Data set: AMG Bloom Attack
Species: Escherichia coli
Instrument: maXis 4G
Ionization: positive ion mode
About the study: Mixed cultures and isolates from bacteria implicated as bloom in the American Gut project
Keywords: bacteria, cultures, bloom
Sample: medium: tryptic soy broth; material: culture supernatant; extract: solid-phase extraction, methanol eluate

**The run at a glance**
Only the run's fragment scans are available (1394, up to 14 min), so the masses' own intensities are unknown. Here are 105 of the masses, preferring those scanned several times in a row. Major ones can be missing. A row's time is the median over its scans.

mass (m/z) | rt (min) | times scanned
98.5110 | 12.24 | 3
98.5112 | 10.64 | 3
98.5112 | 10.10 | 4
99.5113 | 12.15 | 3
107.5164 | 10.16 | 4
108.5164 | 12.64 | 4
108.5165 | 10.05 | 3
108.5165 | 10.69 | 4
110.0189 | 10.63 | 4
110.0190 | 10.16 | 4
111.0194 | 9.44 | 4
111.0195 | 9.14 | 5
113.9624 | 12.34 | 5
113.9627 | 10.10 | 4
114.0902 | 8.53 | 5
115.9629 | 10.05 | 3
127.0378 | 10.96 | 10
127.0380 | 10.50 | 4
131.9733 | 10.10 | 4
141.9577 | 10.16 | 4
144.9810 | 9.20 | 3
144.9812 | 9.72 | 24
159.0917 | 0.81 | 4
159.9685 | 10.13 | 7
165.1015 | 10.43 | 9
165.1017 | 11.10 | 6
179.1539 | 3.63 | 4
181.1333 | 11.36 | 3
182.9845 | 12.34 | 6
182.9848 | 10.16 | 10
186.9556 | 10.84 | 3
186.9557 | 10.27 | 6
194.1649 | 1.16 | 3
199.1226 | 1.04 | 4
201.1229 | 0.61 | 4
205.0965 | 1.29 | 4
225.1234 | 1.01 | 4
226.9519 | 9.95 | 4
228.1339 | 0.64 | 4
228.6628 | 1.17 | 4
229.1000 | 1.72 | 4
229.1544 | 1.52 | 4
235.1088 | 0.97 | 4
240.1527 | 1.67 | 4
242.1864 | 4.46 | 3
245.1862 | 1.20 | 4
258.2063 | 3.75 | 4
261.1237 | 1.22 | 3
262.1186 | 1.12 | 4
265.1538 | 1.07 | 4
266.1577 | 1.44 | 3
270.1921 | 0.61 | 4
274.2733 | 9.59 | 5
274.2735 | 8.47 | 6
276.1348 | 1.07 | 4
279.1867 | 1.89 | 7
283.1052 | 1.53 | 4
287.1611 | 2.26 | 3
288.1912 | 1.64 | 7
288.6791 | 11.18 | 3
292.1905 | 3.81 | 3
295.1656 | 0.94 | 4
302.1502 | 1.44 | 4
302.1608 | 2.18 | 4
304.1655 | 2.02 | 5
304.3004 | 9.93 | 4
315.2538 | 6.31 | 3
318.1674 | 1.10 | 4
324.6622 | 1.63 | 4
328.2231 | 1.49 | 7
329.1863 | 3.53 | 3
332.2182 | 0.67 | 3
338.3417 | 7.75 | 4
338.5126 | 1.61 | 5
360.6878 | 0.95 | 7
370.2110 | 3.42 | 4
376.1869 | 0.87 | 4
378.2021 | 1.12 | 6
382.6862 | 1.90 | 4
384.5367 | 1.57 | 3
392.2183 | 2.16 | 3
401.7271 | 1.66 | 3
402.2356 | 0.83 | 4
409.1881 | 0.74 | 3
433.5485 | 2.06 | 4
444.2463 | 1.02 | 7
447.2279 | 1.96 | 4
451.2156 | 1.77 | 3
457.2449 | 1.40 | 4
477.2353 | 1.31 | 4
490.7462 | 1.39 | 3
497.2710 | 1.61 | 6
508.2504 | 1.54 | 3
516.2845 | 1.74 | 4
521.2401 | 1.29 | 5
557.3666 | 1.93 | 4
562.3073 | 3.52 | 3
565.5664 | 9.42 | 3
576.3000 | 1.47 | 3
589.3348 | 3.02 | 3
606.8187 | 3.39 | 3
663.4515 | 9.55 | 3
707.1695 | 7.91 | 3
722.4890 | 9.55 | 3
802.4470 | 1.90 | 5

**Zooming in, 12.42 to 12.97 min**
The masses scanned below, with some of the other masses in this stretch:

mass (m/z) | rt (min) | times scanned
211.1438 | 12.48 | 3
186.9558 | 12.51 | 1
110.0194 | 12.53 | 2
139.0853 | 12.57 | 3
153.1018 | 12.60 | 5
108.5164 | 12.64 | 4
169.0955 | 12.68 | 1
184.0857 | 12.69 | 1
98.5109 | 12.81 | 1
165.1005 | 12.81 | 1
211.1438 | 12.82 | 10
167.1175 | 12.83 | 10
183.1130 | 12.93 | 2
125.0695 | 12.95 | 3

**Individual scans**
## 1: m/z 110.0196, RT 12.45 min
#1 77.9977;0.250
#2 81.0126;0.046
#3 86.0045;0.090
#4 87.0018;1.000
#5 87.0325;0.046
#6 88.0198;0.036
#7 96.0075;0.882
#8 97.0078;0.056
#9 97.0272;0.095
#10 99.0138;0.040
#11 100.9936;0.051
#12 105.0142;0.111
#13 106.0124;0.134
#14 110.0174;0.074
Reads as inorganic or metal-containing ion. This scan alone may not settle the call. Confidence 0.78.

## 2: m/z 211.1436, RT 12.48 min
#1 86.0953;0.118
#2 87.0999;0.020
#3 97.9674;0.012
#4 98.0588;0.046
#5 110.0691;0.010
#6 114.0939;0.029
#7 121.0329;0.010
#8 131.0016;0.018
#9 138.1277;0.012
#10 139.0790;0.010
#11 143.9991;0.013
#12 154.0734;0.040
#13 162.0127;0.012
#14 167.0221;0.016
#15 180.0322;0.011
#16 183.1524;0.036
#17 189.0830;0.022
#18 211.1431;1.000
Tentatively Cyclo(proline-leucine), CC(C)CC1NC(=O)C2CCCN2C1=O or a related isomer (C11H18N2O2, [M+H]+). Confidence 0.55.
Assigned peaks: 211.1431: C11H19N2O2+ precursor; 154.0734: C7H10N2O2+•; 138.1277: C9H16N+ (loss of C2H3NO2); 98.0588: C5H8NO+; 86.0953: C5H12N+
Candidates for C11H18N2O2 [M+H]+, with the chance of each: Cyclo(proline-leucine), CC(C)CC1NC(=O)C2CCCN2C1=O (0.34); CCCCC1NC(=O)C2CCCN2C1=O (0.05); something else (0.61)

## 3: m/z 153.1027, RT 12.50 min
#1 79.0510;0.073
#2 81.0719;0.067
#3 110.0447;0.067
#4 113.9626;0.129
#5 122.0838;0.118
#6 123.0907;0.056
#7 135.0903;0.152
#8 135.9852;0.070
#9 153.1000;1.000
Likely formula C8H12N2O ([M+H]+, ion C8H13N2O+).

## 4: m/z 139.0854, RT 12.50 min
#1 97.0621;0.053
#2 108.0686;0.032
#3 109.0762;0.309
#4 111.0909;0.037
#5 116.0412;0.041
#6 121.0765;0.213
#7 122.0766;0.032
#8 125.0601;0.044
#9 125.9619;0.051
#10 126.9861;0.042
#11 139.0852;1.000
Composition C7H11N2O+; not identified further. This scan alone may not settle the call.

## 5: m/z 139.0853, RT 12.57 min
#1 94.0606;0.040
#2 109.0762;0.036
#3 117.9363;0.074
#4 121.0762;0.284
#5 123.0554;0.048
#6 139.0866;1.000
Ion formula probably C7H11N2O+. This scan alone may not settle the call. Confidence 0.61.
Assigned peaks: 139.0866: C7H11N2O+ precursor; 123.0554: C6H7N2O+ (loss of CH4); 121.0762: C7H9N2+ (loss of H2O); 109.0762: C6H9N2+ (loss of CH2O)
Candidates for C7H10N2O [M+H]+, with the chance of each: 2-(3-methylpyrazin-2-yl)ethanol, Cc1nccnc1CCO (0.16); 2-(6-methylpyrazin-2-yl)ethanol, Cc1cncc(CCO)n1 (0.11); 2-(5-methylpyrazin-2-yl)ethanol, Cc1cnc(CCO)cn1 (0.03); something else (0.70)

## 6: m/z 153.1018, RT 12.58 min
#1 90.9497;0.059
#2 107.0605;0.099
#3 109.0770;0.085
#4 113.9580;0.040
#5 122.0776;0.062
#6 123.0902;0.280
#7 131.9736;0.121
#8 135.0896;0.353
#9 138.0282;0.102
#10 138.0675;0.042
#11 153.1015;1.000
Ion formula probably C8H13N2O+. This scan alone may not settle the call.

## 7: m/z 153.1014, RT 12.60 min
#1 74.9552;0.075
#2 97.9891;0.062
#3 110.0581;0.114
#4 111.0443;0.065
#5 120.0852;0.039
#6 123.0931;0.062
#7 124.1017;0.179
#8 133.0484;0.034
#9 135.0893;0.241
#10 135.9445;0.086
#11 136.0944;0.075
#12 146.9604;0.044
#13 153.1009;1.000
Composition C8H13N2O+; not identified further. This scan alone may not settle the call.

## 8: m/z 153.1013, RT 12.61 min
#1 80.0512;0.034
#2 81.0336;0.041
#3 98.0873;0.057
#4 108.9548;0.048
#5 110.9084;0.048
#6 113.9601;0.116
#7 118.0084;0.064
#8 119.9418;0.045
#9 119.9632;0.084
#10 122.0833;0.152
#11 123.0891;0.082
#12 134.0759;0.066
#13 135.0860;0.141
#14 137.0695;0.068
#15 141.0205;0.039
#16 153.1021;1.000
Composition C8H13N2O+; not identified further. This scan alone may not settle the call.

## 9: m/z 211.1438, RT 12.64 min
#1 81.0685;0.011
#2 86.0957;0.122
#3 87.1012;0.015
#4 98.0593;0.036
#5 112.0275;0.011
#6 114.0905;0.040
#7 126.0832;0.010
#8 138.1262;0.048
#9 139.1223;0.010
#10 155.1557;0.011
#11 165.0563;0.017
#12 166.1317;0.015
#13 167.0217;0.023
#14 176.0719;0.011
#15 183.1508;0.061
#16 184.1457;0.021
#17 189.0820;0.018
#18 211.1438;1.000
Tentatively Cyclo(proline-leucine), CC(C)CC1NC(=O)C2CCCN2C1=O or a related isomer (C11H18N2O2, [M+H]+). Confidence 0.57. Likely class: Carboxylic acids and derivatives.
Assigned peaks: 211.1438: C11H19N2O2+ precursor; 139.1223: C8H15N2+ (loss of C3H4O2); 138.1262: C9H16N+ (loss of C2H3NO2); 114.0905: C6H12NO+ (loss of C5H7NO); 98.0593: C5H8NO+; 86.0957: C5H12N+; 81.0685: C6H9+

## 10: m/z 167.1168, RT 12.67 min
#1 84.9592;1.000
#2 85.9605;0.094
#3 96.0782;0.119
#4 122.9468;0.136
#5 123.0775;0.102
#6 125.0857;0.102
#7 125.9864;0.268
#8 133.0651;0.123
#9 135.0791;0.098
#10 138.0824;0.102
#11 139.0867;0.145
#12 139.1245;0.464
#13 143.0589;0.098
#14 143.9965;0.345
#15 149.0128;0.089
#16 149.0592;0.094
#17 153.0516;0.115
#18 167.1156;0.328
Ion formula probably C9H15N2O+. This scan alone may not settle the call. Some main peaks are unassigned, so the spectrum may be mixed.

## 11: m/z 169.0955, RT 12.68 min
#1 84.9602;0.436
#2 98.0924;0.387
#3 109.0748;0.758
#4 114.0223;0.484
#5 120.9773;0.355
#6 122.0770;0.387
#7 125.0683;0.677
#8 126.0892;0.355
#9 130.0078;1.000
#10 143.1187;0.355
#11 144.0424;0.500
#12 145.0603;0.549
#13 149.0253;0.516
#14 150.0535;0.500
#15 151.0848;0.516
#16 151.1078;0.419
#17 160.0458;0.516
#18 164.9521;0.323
Losses from the precursor: H2O to 151.0848, HNCO to 126.0892, C2H4O2 to 109.0748. Small ions: 109.0748 C6H9N2+.

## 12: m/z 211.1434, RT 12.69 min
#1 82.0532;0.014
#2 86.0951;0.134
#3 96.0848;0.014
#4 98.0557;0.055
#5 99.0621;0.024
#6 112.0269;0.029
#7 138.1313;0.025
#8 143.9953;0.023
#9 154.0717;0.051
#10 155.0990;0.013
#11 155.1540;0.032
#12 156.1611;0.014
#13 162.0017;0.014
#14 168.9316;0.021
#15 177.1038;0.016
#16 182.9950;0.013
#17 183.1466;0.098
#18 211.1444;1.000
Losses from the precursor: CO to 183.1466. Small ions: 155.1540 C9H19N2+, 86.0951 C5H12N+. Often a marker: 86.0951 (leucine or isoleucine immonium); isomers are possible.

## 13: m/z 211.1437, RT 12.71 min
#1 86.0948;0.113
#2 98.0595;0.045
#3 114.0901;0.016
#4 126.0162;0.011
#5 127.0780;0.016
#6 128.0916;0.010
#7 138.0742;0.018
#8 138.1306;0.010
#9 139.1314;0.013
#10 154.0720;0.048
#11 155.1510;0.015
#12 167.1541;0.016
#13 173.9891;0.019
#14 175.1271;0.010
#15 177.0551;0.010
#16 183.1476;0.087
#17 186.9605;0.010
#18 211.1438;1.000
Tentatively Cyclo(proline-leucine), CC(C)CC1NC(=O)C2CCCN2C1=O or a related isomer (C11H18N2O2, [M+H]+). Confidence 0.57.
Assigned peaks: 211.1438: C11H19N2O2+ precursor; 183.1476: C10H19N2O+ (loss of CO); 167.1541: C10H19N2+ (loss of CO2); 154.0720: C7H10N2O2+•; 114.0901: C6H12NO+ (loss of C5H7NO); 98.0595: C5H8NO+; 86.0948: C5H12N+

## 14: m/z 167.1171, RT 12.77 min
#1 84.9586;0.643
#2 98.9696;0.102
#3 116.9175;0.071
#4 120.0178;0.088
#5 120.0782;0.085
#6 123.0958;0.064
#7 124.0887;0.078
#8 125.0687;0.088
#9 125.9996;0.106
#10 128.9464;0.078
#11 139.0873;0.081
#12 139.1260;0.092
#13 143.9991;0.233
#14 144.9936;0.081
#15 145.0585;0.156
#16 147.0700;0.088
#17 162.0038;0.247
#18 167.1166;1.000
Ion formula probably C9H15N2O+. This scan alone may not settle the call. Some main peaks are unassigned, so the spectrum may be mixed.

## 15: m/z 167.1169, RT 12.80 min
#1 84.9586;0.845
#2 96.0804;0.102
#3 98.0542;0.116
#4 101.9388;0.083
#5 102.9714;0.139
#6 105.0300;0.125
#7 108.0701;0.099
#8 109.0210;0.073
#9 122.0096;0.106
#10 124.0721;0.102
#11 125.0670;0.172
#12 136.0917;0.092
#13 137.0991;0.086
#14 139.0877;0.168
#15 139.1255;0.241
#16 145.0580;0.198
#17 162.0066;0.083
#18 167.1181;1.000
Ion formula probably C9H15N2O+. This scan alone may not settle the call. Some main peaks are unassigned, so the spectrum may be mixed.

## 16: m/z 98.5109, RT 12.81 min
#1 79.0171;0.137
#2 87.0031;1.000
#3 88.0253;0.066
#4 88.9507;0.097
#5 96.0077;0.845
No annotation.

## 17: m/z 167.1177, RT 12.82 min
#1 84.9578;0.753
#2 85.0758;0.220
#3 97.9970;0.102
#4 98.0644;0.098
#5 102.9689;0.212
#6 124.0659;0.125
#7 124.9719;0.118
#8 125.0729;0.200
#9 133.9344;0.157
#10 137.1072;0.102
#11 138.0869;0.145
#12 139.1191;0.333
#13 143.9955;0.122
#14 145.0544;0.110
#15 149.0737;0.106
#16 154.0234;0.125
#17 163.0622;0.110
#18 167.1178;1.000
Likely formula C9H14N2O ([M+H]+, ion C9H15N2O+). Some main peaks are unassigned, so the spectrum may be mixed.

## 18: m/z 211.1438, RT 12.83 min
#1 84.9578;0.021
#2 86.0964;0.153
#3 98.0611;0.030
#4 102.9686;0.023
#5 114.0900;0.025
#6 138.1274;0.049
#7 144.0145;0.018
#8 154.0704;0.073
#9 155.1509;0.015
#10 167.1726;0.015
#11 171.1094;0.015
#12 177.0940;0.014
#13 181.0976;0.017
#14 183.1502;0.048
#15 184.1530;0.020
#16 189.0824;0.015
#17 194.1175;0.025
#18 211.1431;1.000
Tentatively Cyclo(proline-leucine), CC(C)CC1NC(=O)C2CCCN2C1=O or a related isomer (C11H18N2O2, [M+H]+). Confidence 0.57.
Assigned peaks: 211.1431: C11H19N2O2+ precursor; 194.1175: C11H16NO2+ (loss of NH3); 138.1274: C9H16N+ (loss of C2H3NO2); 114.0900: C6H12NO+ (loss of C5H7NO); 86.0964: C5H12N+

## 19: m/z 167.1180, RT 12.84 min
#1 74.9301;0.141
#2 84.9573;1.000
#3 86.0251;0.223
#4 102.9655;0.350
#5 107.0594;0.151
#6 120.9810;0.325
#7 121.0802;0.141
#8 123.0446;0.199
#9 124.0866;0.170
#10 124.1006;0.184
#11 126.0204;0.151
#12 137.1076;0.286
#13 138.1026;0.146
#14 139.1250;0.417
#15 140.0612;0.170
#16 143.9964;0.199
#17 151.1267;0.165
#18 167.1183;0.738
Losses from the precursor: CH2O to 137.1076. Small ions: 107.0594 C6H7N2+.

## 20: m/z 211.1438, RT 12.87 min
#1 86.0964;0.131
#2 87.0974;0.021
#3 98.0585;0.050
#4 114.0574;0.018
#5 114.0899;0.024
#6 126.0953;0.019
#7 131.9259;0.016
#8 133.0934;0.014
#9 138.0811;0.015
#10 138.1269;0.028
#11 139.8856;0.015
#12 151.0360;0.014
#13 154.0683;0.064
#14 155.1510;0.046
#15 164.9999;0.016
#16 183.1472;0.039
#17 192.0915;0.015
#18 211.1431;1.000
Tentatively Cyclo(proline-leucine), CC(C)CC1NC(=O)C2CCCN2C1=O or a related isomer (C11H18N2O2, [M+H]+).

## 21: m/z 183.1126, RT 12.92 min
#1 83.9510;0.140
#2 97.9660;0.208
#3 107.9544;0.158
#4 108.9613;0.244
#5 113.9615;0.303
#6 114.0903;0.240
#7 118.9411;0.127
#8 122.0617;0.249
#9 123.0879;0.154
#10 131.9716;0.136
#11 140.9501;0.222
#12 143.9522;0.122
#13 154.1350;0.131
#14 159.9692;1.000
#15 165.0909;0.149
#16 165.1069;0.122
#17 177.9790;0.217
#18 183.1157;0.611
No annotation.

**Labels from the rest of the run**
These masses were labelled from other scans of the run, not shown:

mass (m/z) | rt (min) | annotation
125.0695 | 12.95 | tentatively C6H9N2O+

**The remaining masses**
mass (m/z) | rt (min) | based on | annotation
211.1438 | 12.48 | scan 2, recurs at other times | tentatively Cyclo(proline-leucine) or an isomer, C11H18N2O2 [M+H]+ (perhaps background, or a peak's tail)
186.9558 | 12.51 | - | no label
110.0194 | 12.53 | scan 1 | probably an inorganic or metal-containing ion
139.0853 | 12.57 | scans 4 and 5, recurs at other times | probably C7H11N2O+ (perhaps background, or a peak's tail)
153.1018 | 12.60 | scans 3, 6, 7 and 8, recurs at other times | probably C8H12N2O [M+H]+ (perhaps background, or a peak's tail)
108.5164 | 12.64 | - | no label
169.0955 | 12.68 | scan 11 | no label
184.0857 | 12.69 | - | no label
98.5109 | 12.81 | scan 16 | no label
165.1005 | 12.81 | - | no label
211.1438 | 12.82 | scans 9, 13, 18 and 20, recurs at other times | tentatively Cyclo(proline-leucine) or an isomer, C11H18N2O2 [M+H]+ (perhaps background, or a peak's tail)
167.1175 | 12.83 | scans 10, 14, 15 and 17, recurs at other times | probably C9H14N2O [M+H]+ (the spectrum may be mixed) (perhaps background, or a peak's tail)
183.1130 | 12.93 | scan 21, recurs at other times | no label (perhaps background, or a peak's tail)